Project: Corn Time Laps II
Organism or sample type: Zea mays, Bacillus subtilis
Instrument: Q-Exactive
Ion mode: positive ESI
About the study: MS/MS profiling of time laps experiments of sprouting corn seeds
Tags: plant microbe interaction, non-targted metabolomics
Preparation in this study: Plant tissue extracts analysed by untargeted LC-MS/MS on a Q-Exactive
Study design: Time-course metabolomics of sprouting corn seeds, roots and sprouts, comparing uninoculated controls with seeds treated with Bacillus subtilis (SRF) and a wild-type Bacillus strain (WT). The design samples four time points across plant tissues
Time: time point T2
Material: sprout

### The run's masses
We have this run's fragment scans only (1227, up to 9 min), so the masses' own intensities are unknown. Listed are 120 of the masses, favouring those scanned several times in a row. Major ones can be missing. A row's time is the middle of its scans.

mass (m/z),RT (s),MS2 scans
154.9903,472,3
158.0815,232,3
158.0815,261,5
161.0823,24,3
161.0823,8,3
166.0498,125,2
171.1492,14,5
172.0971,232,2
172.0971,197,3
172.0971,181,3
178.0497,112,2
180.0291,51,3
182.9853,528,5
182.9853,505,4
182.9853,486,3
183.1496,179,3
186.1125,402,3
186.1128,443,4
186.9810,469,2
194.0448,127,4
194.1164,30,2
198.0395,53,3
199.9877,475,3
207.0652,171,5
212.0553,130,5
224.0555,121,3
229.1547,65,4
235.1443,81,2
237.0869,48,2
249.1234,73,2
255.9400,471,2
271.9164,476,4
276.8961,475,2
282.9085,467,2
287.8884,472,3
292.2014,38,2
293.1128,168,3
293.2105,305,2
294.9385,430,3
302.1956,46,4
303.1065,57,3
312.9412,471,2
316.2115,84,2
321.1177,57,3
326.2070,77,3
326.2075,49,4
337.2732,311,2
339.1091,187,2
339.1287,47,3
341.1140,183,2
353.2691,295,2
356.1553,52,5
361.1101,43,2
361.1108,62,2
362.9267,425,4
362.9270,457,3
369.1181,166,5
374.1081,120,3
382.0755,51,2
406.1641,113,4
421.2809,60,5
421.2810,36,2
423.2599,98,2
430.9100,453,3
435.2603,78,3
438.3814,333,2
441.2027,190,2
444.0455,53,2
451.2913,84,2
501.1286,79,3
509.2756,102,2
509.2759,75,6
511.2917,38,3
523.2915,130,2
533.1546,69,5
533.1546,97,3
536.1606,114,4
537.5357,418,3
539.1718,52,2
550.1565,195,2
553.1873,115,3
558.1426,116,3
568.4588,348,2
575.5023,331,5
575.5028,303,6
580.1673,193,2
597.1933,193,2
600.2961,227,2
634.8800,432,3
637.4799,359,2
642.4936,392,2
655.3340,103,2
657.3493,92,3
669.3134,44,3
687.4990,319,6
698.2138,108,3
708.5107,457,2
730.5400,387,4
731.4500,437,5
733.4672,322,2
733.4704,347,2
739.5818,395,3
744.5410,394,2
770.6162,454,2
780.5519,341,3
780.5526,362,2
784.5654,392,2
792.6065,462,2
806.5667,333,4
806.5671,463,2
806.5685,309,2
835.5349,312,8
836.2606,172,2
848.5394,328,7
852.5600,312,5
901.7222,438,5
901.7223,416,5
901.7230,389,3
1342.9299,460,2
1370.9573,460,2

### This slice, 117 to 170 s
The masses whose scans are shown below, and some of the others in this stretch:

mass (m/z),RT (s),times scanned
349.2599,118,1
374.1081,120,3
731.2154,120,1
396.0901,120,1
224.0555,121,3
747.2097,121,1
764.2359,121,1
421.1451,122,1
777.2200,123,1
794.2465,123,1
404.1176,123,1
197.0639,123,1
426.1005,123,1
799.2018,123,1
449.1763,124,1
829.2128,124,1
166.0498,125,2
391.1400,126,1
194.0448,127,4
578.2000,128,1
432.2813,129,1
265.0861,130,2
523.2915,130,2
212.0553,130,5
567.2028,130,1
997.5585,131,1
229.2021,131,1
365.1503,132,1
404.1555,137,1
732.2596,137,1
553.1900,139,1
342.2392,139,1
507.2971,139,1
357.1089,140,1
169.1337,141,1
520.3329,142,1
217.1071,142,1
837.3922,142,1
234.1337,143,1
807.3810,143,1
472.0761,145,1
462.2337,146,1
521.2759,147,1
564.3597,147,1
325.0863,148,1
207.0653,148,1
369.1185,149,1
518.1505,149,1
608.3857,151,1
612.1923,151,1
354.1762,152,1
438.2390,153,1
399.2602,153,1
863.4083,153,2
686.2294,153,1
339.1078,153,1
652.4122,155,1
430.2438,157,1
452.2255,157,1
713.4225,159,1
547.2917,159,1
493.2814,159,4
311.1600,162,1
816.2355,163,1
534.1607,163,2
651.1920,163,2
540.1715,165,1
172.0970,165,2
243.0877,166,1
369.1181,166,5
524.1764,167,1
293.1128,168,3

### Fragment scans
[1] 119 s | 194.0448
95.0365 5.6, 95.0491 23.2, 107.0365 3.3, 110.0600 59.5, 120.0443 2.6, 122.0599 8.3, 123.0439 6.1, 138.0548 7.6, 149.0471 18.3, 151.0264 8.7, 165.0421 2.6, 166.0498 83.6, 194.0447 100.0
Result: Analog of Coixol (COc1ccc2[nH]c(=O)oc2c1); mass difference +27.9949, +CO. Formula C9H7NO4, [M+H]+. The link is tentative.
Fragment ions:
  194.0447 precursor
  166.0498 C8H8NO3+ (loss of CO)
  151.0264 C7H5NO3+•
  138.0548 C7H8NO2+ (loss of C2O2)
  123.0439 C7H7O2+ (loss of C2HNO2)
  122.0599 C7H8NO+ (loss of C2O3)
  110.0600 C6H8NO+ (loss of C3O3)
  95.0491 C6H7O+ (loss of C3HNO3)

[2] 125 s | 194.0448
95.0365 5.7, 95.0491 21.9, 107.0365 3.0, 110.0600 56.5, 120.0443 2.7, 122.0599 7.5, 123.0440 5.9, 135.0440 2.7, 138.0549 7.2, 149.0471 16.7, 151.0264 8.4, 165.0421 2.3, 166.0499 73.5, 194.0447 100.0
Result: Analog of Coixol (COc1ccc2[nH]c(=O)oc2c1); mass difference +27.9949, +CO. Ion C9H8NO4+, neutral C9H7NO4. The formula is firmer than the structure.
Fragment ions:
  194.0447 precursor
  166.0499 C8H8NO3+ (loss of CO)
  151.0264 C7H5NO3+•
  138.0549 C7H8NO2+ (loss of C2O2)
  123.0440 C7H7O2+ (loss of C2HNO2)
  122.0599 C7H8NO+ (loss of C2O3)
  110.0600 C6H8NO+ (loss of C3O3)
  95.0491 C6H7O+ (loss of C3HNO3)

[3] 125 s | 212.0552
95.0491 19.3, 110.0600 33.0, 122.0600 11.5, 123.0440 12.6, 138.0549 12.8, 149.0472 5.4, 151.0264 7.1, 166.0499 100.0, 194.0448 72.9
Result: The ion is C9H10NO5+. Class: Benzoxazines.
Fragment ions:
  194.0448 C9H8NO4+ (loss of H2O)
  166.0499 C8H8NO3+ (loss of CH2O2)
  138.0549 C7H8NO2+ (loss of C2H2O3)
  123.0440 C7H7O2+ (loss of C2H3NO3)
  122.0600 C7H8NO+ (loss of C2H2O4)
  110.0600 C6H8NO+
  95.0491 C6H7O+

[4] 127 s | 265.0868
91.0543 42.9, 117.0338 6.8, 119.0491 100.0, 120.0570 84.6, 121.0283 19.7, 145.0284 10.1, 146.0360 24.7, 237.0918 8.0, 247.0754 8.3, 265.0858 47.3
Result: The ion is C17H13O3+.
Fragment ions:
  265.0858 precursor
  247.0754 C17H11O2+ (loss of H2O)
  237.0918 C16H13O2+ (loss of CO)
  146.0360 C9H6O2+•
  145.0284 C9H5O2+
  121.0283 C7H5O2+
  120.0570 C8H8O+•
  119.0491 C8H7O+
  117.0338 C8H5O+
  91.0543 C7H7+

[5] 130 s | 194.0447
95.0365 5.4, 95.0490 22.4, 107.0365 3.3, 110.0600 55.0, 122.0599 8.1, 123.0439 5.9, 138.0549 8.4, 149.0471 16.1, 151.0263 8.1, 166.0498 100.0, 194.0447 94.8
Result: The ion is C9H8NO4+.
Fragment ions:
  194.0447 precursor
  166.0498 C8H8NO3+ (loss of CO)
  149.0471 C8H7NO2+•
  138.0549 C7H8NO2+ (loss of C2O2)
  123.0439 C7H7O2+ (loss of C2HNO2)
  122.0599 C7H8NO+ (loss of C2O3)
  110.0600 C6H8NO+ (loss of C3O3)
  95.0490 C6H7O+ (loss of C3HNO3)

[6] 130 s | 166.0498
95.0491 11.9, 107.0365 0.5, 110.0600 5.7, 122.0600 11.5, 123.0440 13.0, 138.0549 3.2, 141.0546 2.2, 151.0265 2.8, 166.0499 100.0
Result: [M+H]+ of C8H7NO3. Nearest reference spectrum Coixol, COc1ccc2[nH]c(=O)oc2c1; the fit is partial, so an isomer is as likely. Belongs to Benzoxazoles.
Fragment ions:
  166.0499 precursor
  151.0265 C7H5NO3+•
  138.0549 C7H8NO2+ (loss of CO)
  123.0440 C7H7O2+ (loss of HNCO)
  122.0600 C7H8NO+ (loss of CO2)
  110.0600 C6H8NO+ (loss of C2O2)
  95.0491 C6H7O+ (loss of C2HNO2)

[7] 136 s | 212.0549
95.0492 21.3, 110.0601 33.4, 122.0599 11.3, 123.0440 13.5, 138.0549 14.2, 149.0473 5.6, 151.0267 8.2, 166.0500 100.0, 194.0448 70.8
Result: The ion is C9H10NO5+.
Fragment ions:
  194.0448 C9H8NO4+ (loss of H2O)
  166.0500 C8H8NO3+ (loss of CH2O2)
  138.0549 C7H8NO2+ (loss of C2H2O3)
  123.0440 C7H7O2+ (loss of C2H3NO3)
  122.0599 C7H8NO+ (loss of C2H2O4)
  110.0601 C6H8NO+
  95.0492 C6H7O+

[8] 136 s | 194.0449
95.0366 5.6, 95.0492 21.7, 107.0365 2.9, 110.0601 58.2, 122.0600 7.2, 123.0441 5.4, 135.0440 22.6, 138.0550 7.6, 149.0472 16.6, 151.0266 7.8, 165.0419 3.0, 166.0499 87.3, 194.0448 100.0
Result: The ion is C9H8NO4+.
Fragment ions:
  194.0448 precursor
  166.0499 C8H8NO3+ (loss of CO)
  149.0472 C8H7NO2+•
  138.0550 C7H8NO2+ (loss of C2O2)
  135.0440 C8H7O2+ (loss of CHNO2)
  123.0441 C7H7O2+ (loss of C2HNO2)
  122.0600 C7H8NO+ (loss of C2O3)
  110.0601 C6H8NO+ (loss of C3O3)
  95.0492 C6H7O+ (loss of C3HNO3)

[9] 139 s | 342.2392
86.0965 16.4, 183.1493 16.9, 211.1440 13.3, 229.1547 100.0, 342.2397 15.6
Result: [M+H]+, C17H31N3O4, CCC(C)C(N)C(=O)N1CCCC1C(=O)NC(C(=O)O)C(C)CC, diprotin A [level 2] Isomers are not excluded.
Fragment ions:
  342.2397 precursor
  229.1547 C11H21N2O3+
  211.1440 C11H19N2O2+
  183.1493 C10H19N2O+
  86.0965 C5H12N+

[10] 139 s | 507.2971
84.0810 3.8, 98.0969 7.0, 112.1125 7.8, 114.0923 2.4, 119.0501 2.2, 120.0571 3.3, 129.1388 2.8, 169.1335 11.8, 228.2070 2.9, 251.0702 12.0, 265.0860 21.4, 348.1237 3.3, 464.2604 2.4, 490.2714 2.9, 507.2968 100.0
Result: C29H39N4O4+; most likely C29H38N4O4 as [M+H]+. No structure assigned.
Fragment ions:
  507.2968 precursor
  490.2714 C29H36N3O4+ (loss of NH3)
  348.1237 C21H18NO4+
  265.0860 C17H13O3+
  251.0702 C16H11O3+
  228.2070 C12H26N3O+
  169.1335 C9H17N2O+
  129.1388 C7H17N2+
  120.0571 C8H8O+•
  119.0501 C8H7O+
  114.0923 C6H12NO+
  112.1125 C7H14N+
  98.0969 C6H12N+
  84.0810 C5H10N+

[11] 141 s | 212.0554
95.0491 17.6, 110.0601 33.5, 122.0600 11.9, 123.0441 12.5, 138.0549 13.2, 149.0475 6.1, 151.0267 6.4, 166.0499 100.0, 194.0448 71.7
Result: The ion is C9H10NO5+. Class: Benzoxazines.
Fragment ions:
  194.0448 C9H8NO4+ (loss of H2O)
  166.0499 C8H8NO3+ (loss of CH2O2)
  138.0549 C7H8NO2+ (loss of C2H2O3)
  123.0441 C7H7O2+ (loss of C2H3NO3)
  122.0600 C7H8NO+ (loss of C2H2O4)
  110.0601 C6H8NO+
  95.0491 C6H7O+

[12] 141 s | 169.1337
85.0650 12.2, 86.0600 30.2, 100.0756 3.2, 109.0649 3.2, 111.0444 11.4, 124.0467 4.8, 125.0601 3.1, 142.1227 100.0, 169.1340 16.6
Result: C9H17N2O+; most likely C9H16N2O as [M+H]+. No structure assigned.
Possible structures for C9H16N2O [M+H]+ (probability):
  4-butylmorpholine-3-carbonitrile, CCCCN1CCOCC1C#N, p=0.30
  none of these, p=0.70
Fragment ions:
  169.1340 precursor
  142.1227 C8H16NO+ (loss of HCN)
  86.0600 C4H8NO+ (loss of C5H9N)
  85.0650 C5H9O+ (loss of C4H8N2)

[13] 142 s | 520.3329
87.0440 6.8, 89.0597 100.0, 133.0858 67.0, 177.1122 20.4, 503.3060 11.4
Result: Neutral formula C22H46O12 ([M+NH4]+); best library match undecaethylene glycol, SMILES OCCOCCOCCOCCOCCOCCOCCOCCOCCOCCOCCO.
Fragment ions:
  503.3060 C22H47O12+ (loss of NH3)
  177.1122 C8H17O4+
  133.0858 C6H13O3+
  89.0597 C4H9O2+
  87.0440 C4H7O2+

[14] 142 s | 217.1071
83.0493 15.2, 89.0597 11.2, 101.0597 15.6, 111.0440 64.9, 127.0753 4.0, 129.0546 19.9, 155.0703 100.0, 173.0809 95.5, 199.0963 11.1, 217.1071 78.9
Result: The ion is C10H17O5+.
Fragment ions:
  217.1071 precursor
  199.0963 C10H15O4+ (loss of H2O)
  173.0809 C8H13O4+ (loss of C2H4O)
  155.0703 C8H11O3+ (loss of C2H6O2)
  129.0546 C6H9O3+ (loss of C4H8O2)
  111.0440 C6H7O2+
  101.0597 C5H9O2+
  89.0597 C4H9O2+
  83.0493 C5H7O+

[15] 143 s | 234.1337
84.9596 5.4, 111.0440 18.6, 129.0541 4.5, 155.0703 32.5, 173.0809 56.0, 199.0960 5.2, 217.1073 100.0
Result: The ion is C10H20NO5+.
Fragment ions:
  217.1073 C10H17O5+ (loss of NH3)
  199.0960 C10H15O4+ (loss of H2O + NH3)
  173.0809 C8H13O4+ (loss of C2H7NO)
  155.0703 C8H11O3+
  129.0541 C6H9O3+
  111.0440 C6H7O2+

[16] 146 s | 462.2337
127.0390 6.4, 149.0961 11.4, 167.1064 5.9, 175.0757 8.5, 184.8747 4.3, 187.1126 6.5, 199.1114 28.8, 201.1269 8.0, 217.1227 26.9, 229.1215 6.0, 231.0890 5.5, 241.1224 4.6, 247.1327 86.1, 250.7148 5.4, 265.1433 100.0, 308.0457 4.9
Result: C21H36NO10+; most likely C21H32O10 as [M+NH4]+. No structure assigned.
Possible structures for C21H32O10 [M+NH4]+ (probability):
  dihydrophaseic acid 4-O-glucoside, CC(C=CC1(O)C2(C)COC1(C)CC(OC1OC(CO)C(O)C(O)C1O)C2)=CC(=O)O, p=0.41
  CC1C2(OC3OC(CO)C(O)C(O)C3O)CC34CC(=O)OC3(CC(O)C4C)C1(C)CO2, p=0.11
  none of these, p=0.48
Fragment ions:
  265.1433 C15H21O4+
  247.1327 C15H19O3+
  241.1224 C16H17O2+
  229.1215 C15H17O2+
  217.1227 C14H17O2+
  201.1269 C14H17O+
  199.1114 C14H15O+
  187.1126 C13H15O+
  175.0757 C11H11O2+
  167.1064 C10H15O2+
  149.0961 C10H13O+
  127.0390 C6H7O3+

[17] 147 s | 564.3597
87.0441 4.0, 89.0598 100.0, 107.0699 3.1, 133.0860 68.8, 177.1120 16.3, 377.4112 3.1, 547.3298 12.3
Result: [M+NH4]+ of C24H50O13. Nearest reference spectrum dodecaethylene glycol, C(COCCOCCO)OCCOCCOCCOCCOCCOCCOCCOCCOCCO; the fit is partial, so an isomer is as likely.
Fragment ions:
  177.1120 C8H17O4+
  133.0860 C6H13O3+
  89.0598 C4H9O2+
  87.0441 C4H7O2+

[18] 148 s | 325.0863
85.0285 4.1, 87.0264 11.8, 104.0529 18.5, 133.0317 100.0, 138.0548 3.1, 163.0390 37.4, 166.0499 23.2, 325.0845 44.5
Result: Candidate ion formulas, none certain: C14H17N2O5S+ 0.22.

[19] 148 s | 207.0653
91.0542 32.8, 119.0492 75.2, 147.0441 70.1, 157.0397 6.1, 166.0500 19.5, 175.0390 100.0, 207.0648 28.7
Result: The ion is C11H11O4+. Class: Cinnamic acids and derivatives.
Fragment ions:
  207.0648 precursor
  175.0390 C10H7O3+ (loss of CH4O)
  147.0441 C9H7O2+ (loss of C2H4O2)
  119.0492 C8H7O+ (loss of C3H4O3)
  91.0542 C7H7+

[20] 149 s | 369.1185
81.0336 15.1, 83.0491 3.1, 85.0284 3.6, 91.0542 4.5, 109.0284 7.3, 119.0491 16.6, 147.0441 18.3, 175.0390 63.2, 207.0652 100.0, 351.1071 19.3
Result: The ion is C17H21O9+. Class: Cinnamic acids and derivatives.
Fragment ions:
  351.1071 C17H19O8+ (loss of H2O)
  207.0652 C11H11O4+
  175.0390 C10H7O3+
  147.0441 C9H7O2+
  119.0491 C8H7O+
  109.0284 C6H5O2+
  91.0542 C7H7+
  81.0336 C5H5O+

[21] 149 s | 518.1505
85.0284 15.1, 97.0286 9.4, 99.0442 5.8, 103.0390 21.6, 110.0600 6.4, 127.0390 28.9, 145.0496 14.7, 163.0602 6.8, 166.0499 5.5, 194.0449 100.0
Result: The ion is C21H28NO14+.
Fragment ions:
  194.0449 C9H8NO4+
  166.0499 C8H8NO3+
  163.0602 C6H11O5+
  145.0496 C6H9O4+
  127.0390 C6H7O3+
  110.0600 C6H8NO+
  103.0390 C4H7O3+
  99.0442 C5H7O2+
  97.0286 C5H5O2+
  85.0284 C4H5O2+

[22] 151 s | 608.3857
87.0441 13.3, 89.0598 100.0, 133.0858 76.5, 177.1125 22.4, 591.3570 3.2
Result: [M+NH4]+ of C26H54O14. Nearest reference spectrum HO-PEG13-OH, OCCOCCOCCOCCOCCOCCOCCOCCOCCOCCOCCOCCOCCO; the fit is partial, so an isomer is as likely.
Fragment ions:
  177.1125 C8H17O4+
  133.0858 C6H13O3+
  89.0598 C4H9O2+
  87.0441 C4H7O2+

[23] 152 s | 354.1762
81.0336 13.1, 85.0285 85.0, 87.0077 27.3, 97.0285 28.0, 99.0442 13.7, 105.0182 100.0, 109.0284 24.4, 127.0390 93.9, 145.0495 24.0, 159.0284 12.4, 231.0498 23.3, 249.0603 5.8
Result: C14H28NO9+; most likely C14H24O9 as [M+NH4]+. No structure assigned. Class: Fatty Acyls.
Possible structures for C14H24O9 [M+NH4]+ (probability):
  CC(C)CCOC1OC(COC(=O)CC(=O)O)C(O)C(O)C1O (in silico), p=0.07
  CCCCCOC1OC(COC(=O)CC(=O)O)C(O)C(O)C1O (in silico), p=0.05
  none of these, p=0.88
Fragment ions:
  159.0284 C6H7O5+
  145.0495 C6H9O4+
  127.0390 C6H7O3+
  109.0284 C6H5O2+
  105.0182 C3H5O4+
  99.0442 C5H7O2+
  97.0285 C5H5O2+
  87.0077 C3H3O3+
  85.0285 C4H5O2+
  81.0336 C5H5O+

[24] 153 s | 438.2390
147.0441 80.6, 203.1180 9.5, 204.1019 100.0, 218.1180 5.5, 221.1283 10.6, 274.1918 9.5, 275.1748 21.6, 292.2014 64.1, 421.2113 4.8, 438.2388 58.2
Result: C25H31N3O4, [M+H]+: Dicoumaroyl Spermidine or an isomer (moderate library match). O=C(C=Cc1ccc(O)cc1)NCCCCNCCCNC(=O)C=Cc1ccc(O)cc1. Belongs to Benzene and substituted derivatives.
Fragment ions:
  438.2388 precursor
  421.2113 C25H29N2O4+ (loss of NH3)
  292.2014 C16H26N3O2+
  275.1748 C16H23N2O2+
  274.1918 C16H24N3O+
  221.1283 C12H17N2O2+
  204.1019 C12H14NO2+
  203.1180 C12H15N2O+
  147.0441 C9H7O2+

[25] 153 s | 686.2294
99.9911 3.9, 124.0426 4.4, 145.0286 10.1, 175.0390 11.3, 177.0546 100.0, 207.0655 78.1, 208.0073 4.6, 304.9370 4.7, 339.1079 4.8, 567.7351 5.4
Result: C30H40NO17+; most likely C30H36O17 as [M+NH4]+. No structure assigned.
Possible structures for C30H36O17 [M+NH4]+ (probability):
  Tenuifoliside B, COc1cc(C=CC(=O)OC2C(O)C(CO)OC2(CO)OC2OC(COC(=O)c3ccc(O)cc3)C(O)C(O)C2O)cc(OC)c1O, p=0.16
  none of these, p=0.84
Fragment ions:
  339.1079 C16H19O8+
  207.0655 C11H11O4+
  177.0546 C10H9O3+
  175.0390 C10H7O3+
  145.0286 C9H5O2+

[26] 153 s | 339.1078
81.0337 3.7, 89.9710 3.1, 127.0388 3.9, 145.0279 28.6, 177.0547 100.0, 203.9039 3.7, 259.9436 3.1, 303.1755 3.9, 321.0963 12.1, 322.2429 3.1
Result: The ion is C16H19O8+.
Fragment ions:
  321.0963 C16H17O7+ (loss of H2O)
  177.0547 C10H9O3+
  145.0279 C9H5O2+

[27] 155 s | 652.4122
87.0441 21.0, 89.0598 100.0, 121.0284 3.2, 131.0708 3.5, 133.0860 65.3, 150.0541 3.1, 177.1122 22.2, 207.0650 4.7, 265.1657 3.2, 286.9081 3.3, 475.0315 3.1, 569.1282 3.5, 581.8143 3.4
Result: C28H58O15, [M+NH4]+: HO-PEG14-OH or an isomer (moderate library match). OCCOCCOCCOCCOCCOCCOCCOCCOCCOCCOCCOCCOCCOCCO.
Fragment ions:
  177.1122 C8H17O4+
  133.0860 C6H13O3+
  131.0708 C6H11O3+
  89.0598 C4H9O2+
  87.0441 C4H7O2+

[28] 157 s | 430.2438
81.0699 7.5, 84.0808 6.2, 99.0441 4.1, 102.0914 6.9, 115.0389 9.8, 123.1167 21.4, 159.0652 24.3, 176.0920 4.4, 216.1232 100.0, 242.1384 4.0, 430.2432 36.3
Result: The ion is C21H36NO8+.
Fragment ions:
  430.2432 precursor
  242.1384 C12H20NO4+
  216.1232 C10H18NO4+
  176.0920 C7H14NO4+
  159.0652 C7H11O4+
  123.1167 C9H15+
  115.0389 C5H7O3+
  102.0914 C5H12NO+
  99.0441 C5H7O2+
  84.0808 C5H10N+
  81.0699 C6H9+

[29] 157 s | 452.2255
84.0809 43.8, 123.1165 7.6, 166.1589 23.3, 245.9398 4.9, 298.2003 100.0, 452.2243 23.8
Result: [M+Na]+ of C21H35NO8; best candidate, uncertain: COC(=O)CCC(=O)OCCN1C(C)(C)CC(OC(=O)CCC(=O)OC)CC1(C)C.
Possible structures for C21H35NO8 [M+Na]+ (probability):
  COC(=O)CCC(=O)OCCN1C(C)(C)CC(OC(=O)CCC(=O)OC)CC1(C)C, p=0.52
  none of these, p=0.48
Fragment ions:
  452.2243 precursor
  298.2003 C16H28NO4+
  166.1589 C11H20N+
  123.1165 C9H15+
  84.0809 C5H10N+

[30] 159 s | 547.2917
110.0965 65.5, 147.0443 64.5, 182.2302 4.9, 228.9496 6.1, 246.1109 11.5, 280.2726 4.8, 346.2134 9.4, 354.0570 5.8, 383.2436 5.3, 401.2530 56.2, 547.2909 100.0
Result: Candidate ion formulas, none certain: C31H39N4O5+ 0.09. Small ions: 110.0965 C7H12N+.

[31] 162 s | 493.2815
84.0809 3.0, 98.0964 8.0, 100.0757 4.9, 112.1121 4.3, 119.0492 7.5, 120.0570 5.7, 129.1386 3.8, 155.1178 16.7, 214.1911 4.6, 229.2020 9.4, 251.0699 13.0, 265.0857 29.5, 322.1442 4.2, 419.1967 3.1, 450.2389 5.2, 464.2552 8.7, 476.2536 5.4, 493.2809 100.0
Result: Tentatively O=C1C2c3cc(ccc3OC2c2ccc(O)cc2)C2CC(O)=NCCCN1CCCCNCCCN2 or a related isomer (C28H36N4O4, [M+H]+).
Possible structures for C28H36N4O4 [M+H]+ (probability):
  O=C1C2c3cc(ccc3OC2c2ccc(O)cc2)C2CC(O)=NCCCN1CCCCNCCCN2, p=0.35
  O=C1CC2NCCCNCCCCN(CCCN1)C(=O)C=Cc1ccc(O)c(c1)Oc1ccc2cc1, p=0.12
  O=C1CC2NCCCNCCCCN(CCCN1)C(=O)C1c3c(cccc32)OC1c1ccc(O)cc1, p=0.11
  O=C1CC2NCCCCNCCCN(CCCN1)C(=O)C1c3cc2ccc3OC1c1ccc(O)cc1, p=0.06
  none of these, p=0.36
Fragment ions:
  493.2809 precursor
  476.2536 C28H34N3O4+ (loss of NH3)
  464.2552 C27H34N3O4+ (loss of CH3N)
  450.2389 C26H32N3O4+ (loss of C2H5N)
  419.1967 C25H27N2O4+ (loss of C3H10N2)
  322.1442 C20H20NO3+
  265.0857 C17H13O3+
  251.0699 C16H11O3+
  229.2020 C11H25N4O+
  214.1911 C11H24N3O+
  155.1178 C8H15N2O+
  129.1386 C7H17N2+
  120.0570 C8H8O+•
  119.0492 C8H7O+
  112.1121 C7H14N+
  100.0757 C5H10NO+
  98.0964 C6H12N+
  84.0809 C5H10N+

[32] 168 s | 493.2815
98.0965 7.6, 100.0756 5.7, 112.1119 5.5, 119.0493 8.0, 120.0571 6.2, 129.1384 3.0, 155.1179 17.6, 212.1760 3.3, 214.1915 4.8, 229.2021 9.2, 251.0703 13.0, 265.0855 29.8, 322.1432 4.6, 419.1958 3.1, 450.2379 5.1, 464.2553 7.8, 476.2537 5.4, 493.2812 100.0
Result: Tentatively O=C1C2c3cc(ccc3OC2c2ccc(O)cc2)C2CC(O)=NCCCN1CCCCNCCCN2 or a related isomer (C28H36N4O4, [M+H]+).
Possible structures for C28H36N4O4 [M+H]+ (probability):
  O=C1C2c3cc(ccc3OC2c2ccc(O)cc2)C2CC(O)=NCCCN1CCCCNCCCN2, p=0.35
  O=C1CC2NCCCNCCCCN(CCCN1)C(=O)C=Cc1ccc(O)c(c1)Oc1ccc2cc1, p=0.12
  O=C1CC2NCCCNCCCCN(CCCN1)C(=O)C1c3c(cccc32)OC1c1ccc(O)cc1, p=0.11
  O=C1CC2NCCCCNCCCN(CCCN1)C(=O)C1c3cc2ccc3OC1c1ccc(O)cc1, p=0.06
  none of these, p=0.36
Fragment ions:
  493.2812 precursor
  476.2537 C28H34N3O4+ (loss of NH3)
  464.2553 C27H34N3O4+ (loss of CH3N)
  450.2379 C26H32N3O4+ (loss of C2H5N)
  419.1958 C25H27N2O4+ (loss of C3H10N2)
  322.1432 C20H20NO3+
  265.0855 C17H13O3+
  251.0703 C16H11O3+
  229.2021 C11H25N4O+
  214.1915 C11H24N3O+
  212.1760 C11H22N3O+
  155.1179 C8H15N2O+
  129.1384 C7H17N2+
  120.0571 C8H8O+•
  119.0493 C8H7O+
  112.1119 C7H14N+
  100.0756 C5H10NO+
  98.0965 C6H12N+

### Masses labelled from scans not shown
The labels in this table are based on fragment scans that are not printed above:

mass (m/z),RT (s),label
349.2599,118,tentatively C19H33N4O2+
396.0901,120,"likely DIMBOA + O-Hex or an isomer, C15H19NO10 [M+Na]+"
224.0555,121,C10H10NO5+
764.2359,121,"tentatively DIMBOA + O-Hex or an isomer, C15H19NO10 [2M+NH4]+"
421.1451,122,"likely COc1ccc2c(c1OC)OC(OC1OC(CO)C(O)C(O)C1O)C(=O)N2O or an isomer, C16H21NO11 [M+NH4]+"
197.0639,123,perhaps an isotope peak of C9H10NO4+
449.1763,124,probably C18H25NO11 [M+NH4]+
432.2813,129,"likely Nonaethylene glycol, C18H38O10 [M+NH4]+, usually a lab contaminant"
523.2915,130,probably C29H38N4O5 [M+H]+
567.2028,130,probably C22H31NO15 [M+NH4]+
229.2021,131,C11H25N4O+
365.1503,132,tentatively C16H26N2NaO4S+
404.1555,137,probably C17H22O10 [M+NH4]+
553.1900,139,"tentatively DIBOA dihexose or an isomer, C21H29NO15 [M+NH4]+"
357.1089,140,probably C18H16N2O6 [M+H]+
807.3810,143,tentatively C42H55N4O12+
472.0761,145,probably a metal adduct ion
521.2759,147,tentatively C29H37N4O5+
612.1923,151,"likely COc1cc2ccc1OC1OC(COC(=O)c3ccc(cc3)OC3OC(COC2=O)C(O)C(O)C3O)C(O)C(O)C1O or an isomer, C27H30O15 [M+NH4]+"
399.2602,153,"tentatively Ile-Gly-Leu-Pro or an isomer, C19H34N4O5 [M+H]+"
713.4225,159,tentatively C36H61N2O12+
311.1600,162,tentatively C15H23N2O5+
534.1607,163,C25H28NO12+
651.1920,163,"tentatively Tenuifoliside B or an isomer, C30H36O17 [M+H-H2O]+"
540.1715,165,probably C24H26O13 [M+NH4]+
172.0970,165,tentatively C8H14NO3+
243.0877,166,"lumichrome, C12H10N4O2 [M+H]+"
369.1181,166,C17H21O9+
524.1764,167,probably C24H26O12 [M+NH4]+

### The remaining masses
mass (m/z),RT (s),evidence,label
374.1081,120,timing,probably [M+H]+ of the molecule that gives 396.0901 (likely DIMBOA + O-Hex or an isomer)
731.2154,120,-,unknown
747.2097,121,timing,probably [2M+H]+ of the molecule that gives 764.2359 (tentatively DIMBOA + O-Hex or an isomer)
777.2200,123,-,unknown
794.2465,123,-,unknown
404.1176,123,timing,probably [M+H]+ of the molecule that gives 421.1451 (C16H21NO11)
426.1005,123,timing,probably [M+Na]+ of the molecule that gives 421.1451 (C16H21NO11)
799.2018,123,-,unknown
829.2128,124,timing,probably [2M+Na]+ of the molecule that gives 421.1451 (C16H21NO11)
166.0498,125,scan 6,"tentatively Coixol or an isomer, C8H7NO3 [M+H]+"
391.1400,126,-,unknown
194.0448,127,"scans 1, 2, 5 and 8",probably C9H7NO4 [M+H]+
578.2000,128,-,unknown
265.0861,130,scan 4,C17H13O3+
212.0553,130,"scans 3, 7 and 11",C9H10NO5+
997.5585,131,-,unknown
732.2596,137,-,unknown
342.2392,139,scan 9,"putatively diprotin A or an isomer, C17H31N3O4 [M+H]+"
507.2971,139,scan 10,probably C29H38N4O4 [M+H]+
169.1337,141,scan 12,probably C9H16N2O [M+H]+
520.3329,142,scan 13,"putatively undecaethylene glycol, C22H46O12 [M+NH4]+, usually a lab contaminant"
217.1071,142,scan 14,C10H17O5+
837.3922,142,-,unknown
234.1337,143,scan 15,C10H20NO5+
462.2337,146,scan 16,probably C21H32O10 [M+NH4]+
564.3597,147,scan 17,"tentatively dodecaethylene glycol or an isomer, C24H50O13 [M+NH4]+, usually a lab contaminant"
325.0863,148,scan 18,unknown
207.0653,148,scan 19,C11H11O4+
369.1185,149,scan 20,C17H21O9+
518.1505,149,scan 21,C21H28NO14+
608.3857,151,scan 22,"tentatively HO-PEG13-OH or an isomer, C26H54O14 [M+NH4]+, usually a lab contaminant"
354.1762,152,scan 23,probably C14H24O9 [M+NH4]+
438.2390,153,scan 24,"tentatively Dicoumaroyl Spermidine or an isomer, C25H31N3O4 [M+H]+"
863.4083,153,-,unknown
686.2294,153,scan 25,probably C30H36O17 [M+NH4]+
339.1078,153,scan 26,C16H19O8+
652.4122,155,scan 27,"tentatively HO-PEG14-OH or an isomer, C28H58O15 [M+NH4]+, usually a lab contaminant"
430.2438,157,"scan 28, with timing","probably [M+H]+ of the molecule that gives 452.2255 (C21H35NO8), usually a lab contaminant"
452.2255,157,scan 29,"tentatively COC(=O)CCC(=O)OCCN1C(C)(C)CC(OC(=O)CCC(=O)OC)CC1(C)C, C21H35NO8 [M+Na]+, usually a lab contaminant"
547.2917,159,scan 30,unknown
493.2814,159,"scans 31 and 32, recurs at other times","tentatively O=C1C2c3cc(ccc3OC2c2ccc(O)cc2)C2CC(O)=NCCCN1CCCCNCCCN2 or an isomer, C28H36N4O4 [M+H]+ (perhaps background, or a peak's tail)"
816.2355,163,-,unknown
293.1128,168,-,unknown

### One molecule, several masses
- At 120 s, 2 masses probably come from one molecule, likely DIMBOA + O-Hex or an isomer (C15H19NO10): 396.0901 [M+Na]+ and 374.1081 [M+H]+.
- At 121 s, 2 masses probably come from one molecule, tentatively DIMBOA + O-Hex or an isomer (C15H19NO10): 764.2359 [2M+NH4]+ and 747.2097 [2M+H]+.
- At 122 s, 4 masses probably come from one molecule, likely COc1ccc2c(c1OC)OC(OC1OC(CO)C(O)C(O)C1O)C(=O)N2O or an isomer (C16H21NO11): 421.1451 [M+NH4]+, 404.1176 [M+H]+, 426.1005 [M+Na]+ and 829.2128 [2M+Na]+.
- At 157 s, 2 masses probably come from one molecule, tentatively COC(=O)CCC(=O)OCCN1C(C)(C)CC(OC(=O)CCC(=O)OC)CC1(C)C (C21H35NO8), usually a lab contaminant: 452.2255 [M+Na]+ and 430.2438 [M+H]+.